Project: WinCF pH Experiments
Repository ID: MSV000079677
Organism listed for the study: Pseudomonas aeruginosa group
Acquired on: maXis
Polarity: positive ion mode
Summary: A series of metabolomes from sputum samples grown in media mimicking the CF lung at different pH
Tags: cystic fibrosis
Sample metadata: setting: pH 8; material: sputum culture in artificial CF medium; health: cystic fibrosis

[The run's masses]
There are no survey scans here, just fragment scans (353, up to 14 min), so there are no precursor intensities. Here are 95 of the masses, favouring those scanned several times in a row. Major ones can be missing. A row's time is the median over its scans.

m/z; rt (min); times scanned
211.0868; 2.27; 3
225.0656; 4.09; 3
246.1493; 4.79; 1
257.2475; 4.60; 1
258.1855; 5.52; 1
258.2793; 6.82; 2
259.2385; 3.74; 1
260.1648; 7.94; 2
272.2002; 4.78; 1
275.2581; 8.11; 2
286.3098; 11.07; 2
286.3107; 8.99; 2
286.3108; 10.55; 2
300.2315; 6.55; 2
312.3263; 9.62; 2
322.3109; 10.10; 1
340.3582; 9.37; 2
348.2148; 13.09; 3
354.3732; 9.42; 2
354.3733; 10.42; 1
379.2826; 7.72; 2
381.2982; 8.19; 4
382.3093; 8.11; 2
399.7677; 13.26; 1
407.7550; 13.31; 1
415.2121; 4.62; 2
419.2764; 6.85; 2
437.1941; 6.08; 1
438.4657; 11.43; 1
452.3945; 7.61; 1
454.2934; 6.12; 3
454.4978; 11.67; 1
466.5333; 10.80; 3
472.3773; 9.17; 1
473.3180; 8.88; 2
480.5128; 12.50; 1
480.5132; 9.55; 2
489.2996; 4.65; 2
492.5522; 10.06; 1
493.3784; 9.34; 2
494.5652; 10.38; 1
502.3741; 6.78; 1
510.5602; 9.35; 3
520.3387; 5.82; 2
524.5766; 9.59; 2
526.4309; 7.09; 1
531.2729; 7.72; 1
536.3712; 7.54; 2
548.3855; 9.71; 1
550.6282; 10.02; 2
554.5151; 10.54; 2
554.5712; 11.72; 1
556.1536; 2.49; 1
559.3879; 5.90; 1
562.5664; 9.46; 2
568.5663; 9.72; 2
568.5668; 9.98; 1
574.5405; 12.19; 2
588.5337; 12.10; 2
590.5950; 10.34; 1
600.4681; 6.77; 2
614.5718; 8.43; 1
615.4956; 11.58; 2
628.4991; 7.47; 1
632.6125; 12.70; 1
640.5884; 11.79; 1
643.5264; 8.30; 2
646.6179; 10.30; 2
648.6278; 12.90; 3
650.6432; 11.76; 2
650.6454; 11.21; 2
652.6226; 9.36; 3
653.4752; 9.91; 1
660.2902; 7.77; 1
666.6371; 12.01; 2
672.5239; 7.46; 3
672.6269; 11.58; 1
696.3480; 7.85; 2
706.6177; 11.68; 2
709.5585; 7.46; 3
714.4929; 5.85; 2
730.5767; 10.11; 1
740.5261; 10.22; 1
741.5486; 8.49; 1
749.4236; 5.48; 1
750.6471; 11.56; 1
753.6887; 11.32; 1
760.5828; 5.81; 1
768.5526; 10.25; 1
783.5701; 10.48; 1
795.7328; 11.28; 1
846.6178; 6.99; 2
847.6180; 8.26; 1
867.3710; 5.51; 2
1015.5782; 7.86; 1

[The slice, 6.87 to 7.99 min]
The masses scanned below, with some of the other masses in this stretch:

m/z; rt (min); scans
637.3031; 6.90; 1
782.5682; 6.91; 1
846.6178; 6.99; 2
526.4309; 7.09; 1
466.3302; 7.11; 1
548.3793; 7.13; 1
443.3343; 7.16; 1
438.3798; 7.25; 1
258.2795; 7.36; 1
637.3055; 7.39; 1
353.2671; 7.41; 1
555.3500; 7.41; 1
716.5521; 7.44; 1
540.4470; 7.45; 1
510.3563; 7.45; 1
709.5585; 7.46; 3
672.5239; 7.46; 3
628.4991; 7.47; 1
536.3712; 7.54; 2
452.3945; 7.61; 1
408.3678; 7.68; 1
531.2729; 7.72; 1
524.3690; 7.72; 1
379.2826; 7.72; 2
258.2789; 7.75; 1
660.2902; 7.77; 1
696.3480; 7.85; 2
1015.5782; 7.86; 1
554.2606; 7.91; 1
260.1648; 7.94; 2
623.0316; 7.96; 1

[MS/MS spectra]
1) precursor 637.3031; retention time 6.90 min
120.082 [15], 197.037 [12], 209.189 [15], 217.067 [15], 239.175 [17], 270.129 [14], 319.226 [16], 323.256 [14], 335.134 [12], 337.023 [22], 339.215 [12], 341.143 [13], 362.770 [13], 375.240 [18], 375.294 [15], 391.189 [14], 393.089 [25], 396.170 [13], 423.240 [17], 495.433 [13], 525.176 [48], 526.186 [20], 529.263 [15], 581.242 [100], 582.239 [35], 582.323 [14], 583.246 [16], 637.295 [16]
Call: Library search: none. No formula scored well. Mass differences fit C4H8 to 581.242.

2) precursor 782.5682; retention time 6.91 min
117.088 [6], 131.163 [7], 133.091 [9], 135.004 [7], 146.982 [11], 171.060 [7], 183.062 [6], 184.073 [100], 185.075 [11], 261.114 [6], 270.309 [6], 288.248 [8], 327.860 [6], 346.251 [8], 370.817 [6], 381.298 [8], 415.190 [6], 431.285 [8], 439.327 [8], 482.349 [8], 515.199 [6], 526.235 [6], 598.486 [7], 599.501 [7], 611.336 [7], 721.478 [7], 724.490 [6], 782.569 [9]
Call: C44H81NO8P+; most likely C44H80NO8P as [M+H]+. No structure assigned. (p = 0.90). Class: Glycerophospholipids.
Peak formulas, by exact mass:
  m/z 184.073 C5H15NO4P+
  m/z 381.298 C23H41O4+
  m/z 599.501 C39H67O4+
  m/z 724.490 C40H71NO8P+ (loss of C4H10)
  m/z 782.569 precursor

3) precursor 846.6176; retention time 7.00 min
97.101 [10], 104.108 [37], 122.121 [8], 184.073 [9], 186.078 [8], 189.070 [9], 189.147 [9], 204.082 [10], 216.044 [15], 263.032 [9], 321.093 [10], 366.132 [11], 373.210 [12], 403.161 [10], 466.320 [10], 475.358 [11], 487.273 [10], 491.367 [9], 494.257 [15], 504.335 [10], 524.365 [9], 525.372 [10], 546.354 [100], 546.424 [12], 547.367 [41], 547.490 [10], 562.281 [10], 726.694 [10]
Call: Tentative composition C46H89NO10P+. A better scan would help confirm this. (p = 0.79).
Peak formulas, by exact mass:
  m/z 97.101 C7H13+
  m/z 104.108 C5H14NO+
  m/z 184.073 C5H15NO4P+
  m/z 189.070 C15H9+
  m/z 321.093 C9H22O10P+
  m/z 373.210 C18H31NO7+•
  m/z 466.320 C27H47O4P+•
  m/z 525.372 C30H54O5P+
  m/z 546.354 C28H53NO7P+
  m/z 546.424 C34H58O5+•
  m/z 547.490 C32H67O6+

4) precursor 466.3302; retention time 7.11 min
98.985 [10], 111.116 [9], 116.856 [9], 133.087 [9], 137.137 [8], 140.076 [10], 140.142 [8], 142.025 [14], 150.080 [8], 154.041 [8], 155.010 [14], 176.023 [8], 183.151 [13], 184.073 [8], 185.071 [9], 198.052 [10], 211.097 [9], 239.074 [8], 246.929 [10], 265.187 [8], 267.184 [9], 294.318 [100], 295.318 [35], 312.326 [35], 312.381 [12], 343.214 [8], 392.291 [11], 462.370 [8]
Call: The ion is C23H49NO6P+. A better scan would help confirm this.

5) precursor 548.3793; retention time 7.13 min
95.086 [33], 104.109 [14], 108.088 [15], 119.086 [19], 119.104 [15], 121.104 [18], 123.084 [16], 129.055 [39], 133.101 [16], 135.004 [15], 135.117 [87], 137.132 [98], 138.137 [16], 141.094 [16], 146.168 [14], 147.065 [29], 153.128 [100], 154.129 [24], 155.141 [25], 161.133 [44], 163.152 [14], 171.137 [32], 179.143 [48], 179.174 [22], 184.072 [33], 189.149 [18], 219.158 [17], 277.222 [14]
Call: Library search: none. Tentative formulas, best first: C28H54NO9+, score 0.41. By mass alone: 161.133 C12H17+, 153.128 C10H17O+, 137.132 C10H17+, 135.117 C10H15+, 133.101 C10H13+, 129.055 C6H9O3+, 119.086 C9H11+, 95.086 C7H11+.

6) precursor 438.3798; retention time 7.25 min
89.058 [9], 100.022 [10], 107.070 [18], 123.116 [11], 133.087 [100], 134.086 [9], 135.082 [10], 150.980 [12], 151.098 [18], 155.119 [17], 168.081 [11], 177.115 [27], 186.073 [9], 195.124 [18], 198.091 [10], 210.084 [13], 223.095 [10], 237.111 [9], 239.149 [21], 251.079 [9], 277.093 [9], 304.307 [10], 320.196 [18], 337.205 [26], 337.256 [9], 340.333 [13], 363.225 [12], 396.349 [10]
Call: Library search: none. No formula scored well. By mass alone: 155.119 C8H15N2O+, 133.087 C6H13O3+, 107.070 C4H11O3+.

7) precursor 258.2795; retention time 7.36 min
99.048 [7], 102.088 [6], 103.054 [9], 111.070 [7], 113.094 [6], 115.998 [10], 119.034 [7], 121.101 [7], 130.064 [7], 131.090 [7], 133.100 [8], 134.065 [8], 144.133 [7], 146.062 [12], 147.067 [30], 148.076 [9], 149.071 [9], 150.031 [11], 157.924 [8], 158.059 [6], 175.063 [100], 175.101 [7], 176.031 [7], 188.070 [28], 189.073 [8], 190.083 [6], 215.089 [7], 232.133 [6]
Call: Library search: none. No formula scored well.

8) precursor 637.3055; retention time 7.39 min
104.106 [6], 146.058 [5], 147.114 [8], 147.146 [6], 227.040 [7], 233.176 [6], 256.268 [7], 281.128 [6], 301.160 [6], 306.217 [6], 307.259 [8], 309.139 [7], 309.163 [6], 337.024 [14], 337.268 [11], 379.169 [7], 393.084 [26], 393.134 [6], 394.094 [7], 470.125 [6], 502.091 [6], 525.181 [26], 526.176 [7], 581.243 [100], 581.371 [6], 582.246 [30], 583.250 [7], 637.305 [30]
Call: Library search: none. No formula scored well. Mass differences fit C4H8 to 581.243. By mass alone: 104.106 C5H14NO+.

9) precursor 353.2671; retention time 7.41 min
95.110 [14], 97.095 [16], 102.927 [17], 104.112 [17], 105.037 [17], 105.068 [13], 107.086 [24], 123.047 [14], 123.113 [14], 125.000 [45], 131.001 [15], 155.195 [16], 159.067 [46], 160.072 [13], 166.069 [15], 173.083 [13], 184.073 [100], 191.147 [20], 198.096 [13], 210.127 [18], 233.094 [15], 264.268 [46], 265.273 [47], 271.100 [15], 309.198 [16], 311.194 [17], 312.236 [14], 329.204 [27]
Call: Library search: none. No formula scored well. By mass alone: 107.086 C8H11+.

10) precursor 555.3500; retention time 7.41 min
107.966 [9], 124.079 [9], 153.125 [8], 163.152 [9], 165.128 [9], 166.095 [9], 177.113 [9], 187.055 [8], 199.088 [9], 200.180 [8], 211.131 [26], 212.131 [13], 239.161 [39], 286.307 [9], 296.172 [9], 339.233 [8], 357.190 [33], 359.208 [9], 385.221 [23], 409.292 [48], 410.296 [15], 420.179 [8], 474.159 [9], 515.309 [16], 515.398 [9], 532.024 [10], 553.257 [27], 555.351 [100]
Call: Tentative composition C28H52NaO9+.

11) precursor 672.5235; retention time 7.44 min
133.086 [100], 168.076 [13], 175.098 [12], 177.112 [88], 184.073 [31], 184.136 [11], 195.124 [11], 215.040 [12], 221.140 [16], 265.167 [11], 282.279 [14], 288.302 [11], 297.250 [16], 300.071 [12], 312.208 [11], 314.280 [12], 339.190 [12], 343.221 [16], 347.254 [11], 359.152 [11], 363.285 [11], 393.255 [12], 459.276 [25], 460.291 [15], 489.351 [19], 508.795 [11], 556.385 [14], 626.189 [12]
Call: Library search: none. No formula scored well. By mass alone: 168.076 C7H10N3O2+, 133.086 C6H13O3+.

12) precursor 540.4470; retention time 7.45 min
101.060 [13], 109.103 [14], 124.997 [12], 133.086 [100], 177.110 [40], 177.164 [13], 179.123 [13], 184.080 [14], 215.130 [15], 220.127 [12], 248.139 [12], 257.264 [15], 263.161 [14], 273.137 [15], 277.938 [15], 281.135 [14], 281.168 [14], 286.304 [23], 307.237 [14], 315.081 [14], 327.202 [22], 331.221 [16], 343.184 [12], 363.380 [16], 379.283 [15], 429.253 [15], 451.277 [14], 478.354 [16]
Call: C28H62NO8+; most likely C28H58O8 as [M+NH4]+. No structure assigned.

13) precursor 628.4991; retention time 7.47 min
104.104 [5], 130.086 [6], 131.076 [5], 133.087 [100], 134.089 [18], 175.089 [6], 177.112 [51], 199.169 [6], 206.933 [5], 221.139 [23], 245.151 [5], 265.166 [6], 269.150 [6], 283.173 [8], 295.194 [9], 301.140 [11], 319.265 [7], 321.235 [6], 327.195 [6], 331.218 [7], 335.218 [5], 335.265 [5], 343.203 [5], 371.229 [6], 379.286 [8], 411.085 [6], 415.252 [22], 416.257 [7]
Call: C32H70NO10+; most likely C32H66O10 as [M+NH4]+. No structure assigned. (p = 0.75). Class: Organooxygen compounds.
Candidates for C32H66O10 [M+NH4]+, with the chance of each:
  CCCCCCCCCCCCCCOCCOCCOCCOCCOCCOCCOCCOCCOCCO: 0.46
  CC(C)(C)OCCCCCCCCCCCCOCCOCCOCCOCCOCCOCCOCCOCCO: 0.06
  not listed: 0.48
Peak formulas, by exact mass:
  m/z 133.087 C6H13O3+
  m/z 177.112 C8H17O4+
  m/z 199.169 C12H23O2+
  m/z 221.139 C10H21O5+
  m/z 265.166 C12H25O6+
  m/z 319.265 C21H35O2+
  m/z 371.229 C16H35O9+
  m/z 415.252 C18H39O10+

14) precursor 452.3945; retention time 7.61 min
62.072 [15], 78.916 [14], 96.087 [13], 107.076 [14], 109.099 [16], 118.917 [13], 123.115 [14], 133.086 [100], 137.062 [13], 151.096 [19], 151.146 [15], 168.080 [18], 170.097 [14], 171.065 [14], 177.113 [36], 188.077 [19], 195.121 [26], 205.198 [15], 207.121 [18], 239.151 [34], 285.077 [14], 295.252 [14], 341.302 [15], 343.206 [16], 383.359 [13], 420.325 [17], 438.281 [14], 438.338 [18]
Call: Tentative composition C24H54NO6+.

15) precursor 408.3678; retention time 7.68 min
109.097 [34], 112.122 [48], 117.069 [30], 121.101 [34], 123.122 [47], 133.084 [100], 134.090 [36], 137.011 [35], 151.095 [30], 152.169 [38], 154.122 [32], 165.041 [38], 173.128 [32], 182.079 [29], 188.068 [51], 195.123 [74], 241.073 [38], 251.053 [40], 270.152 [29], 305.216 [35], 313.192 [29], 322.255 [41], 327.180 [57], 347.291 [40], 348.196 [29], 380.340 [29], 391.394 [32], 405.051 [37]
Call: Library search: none. No formula scored well. By mass alone: 121.101 C9H13+, 117.069 C9H9+.

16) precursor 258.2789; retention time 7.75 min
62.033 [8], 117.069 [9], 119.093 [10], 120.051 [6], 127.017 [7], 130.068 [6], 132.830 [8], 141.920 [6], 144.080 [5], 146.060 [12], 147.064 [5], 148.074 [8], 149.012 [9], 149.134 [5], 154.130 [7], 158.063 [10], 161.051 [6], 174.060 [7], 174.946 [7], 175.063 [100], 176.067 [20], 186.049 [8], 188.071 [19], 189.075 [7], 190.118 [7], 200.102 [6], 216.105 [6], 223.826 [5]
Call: Tentative composition C16H36NO+. Much of the strong signal is not assigned to this ion.

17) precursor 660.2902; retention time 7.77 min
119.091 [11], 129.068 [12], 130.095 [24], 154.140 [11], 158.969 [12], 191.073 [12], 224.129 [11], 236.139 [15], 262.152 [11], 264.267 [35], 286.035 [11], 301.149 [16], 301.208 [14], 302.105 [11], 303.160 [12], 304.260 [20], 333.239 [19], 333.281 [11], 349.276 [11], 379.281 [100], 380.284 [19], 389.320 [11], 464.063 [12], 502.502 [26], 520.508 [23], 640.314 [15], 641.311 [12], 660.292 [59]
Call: Tentative composition C38H43N3NaO4S+. A better scan would help confirm this.

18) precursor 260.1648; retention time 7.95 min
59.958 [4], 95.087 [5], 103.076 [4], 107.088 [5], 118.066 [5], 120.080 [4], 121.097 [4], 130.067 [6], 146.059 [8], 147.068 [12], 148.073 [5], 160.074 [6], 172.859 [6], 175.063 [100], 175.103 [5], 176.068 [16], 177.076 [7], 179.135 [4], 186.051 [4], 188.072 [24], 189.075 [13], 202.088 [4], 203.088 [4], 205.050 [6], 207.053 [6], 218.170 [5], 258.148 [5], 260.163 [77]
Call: C16H22NO2+; most likely C16H21NO2 as [M+H]+. No structure assigned. (p = 0.98). Class: Quinolines and derivatives.
Candidates for C16H21NO2 [M+H]+, with the chance of each:
  2-heptyl-3-hydroxy-4(1H)-Quinolone, CCCCCCCc1nc2ccccc2c(O)c1O: 0.21
  not listed: 0.79
Peak formulas, by exact mass:
  m/z 118.066 C8H8N+
  m/z 146.059 C9H8NO+
  m/z 147.068 C9H9NO+•
  m/z 175.063 C10H9NO2+•
  m/z 260.163 precursor

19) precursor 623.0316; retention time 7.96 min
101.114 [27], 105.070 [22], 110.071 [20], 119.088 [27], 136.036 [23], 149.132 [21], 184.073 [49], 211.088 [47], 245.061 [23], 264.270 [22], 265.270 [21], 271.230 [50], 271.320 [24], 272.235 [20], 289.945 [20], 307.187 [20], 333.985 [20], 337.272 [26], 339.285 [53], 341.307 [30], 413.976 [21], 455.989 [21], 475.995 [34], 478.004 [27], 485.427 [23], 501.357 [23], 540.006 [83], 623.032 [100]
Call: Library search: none. No formula scored well. By mass alone: 149.132 C11H17+, 110.071 C5H8N3+, 105.070 C8H9+.

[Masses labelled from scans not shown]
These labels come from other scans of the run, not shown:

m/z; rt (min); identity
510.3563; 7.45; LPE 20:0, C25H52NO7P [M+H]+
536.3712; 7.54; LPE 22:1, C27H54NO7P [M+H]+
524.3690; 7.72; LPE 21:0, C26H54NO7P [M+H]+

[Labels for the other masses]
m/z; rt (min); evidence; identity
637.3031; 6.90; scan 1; unknown
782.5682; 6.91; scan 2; probably C44H80NO8P [M+H]+
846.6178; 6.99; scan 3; tentatively C46H89NO10P+
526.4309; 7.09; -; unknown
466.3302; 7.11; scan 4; probably C23H49NO6P+
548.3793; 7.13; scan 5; unknown
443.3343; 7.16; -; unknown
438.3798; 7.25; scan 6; unknown
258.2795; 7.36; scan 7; unknown
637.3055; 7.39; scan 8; unknown
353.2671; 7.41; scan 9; unknown
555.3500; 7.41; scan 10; tentatively C28H52NaO9+
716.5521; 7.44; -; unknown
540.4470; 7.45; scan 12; probably C28H58O8 [M+NH4]+
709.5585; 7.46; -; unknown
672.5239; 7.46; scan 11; unknown
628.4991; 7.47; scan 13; probably C32H66O10 [M+NH4]+
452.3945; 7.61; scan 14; tentatively C24H54NO6+
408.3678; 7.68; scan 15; unknown
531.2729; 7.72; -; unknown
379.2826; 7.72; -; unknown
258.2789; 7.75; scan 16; tentatively C16H36NO+ (the spectrum may be mixed)
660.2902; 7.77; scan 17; tentatively C38H43N3NaO4S+
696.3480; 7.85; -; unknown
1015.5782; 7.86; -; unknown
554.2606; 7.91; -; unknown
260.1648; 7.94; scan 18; probably C16H21NO2 [M+H]+
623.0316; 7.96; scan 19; unknown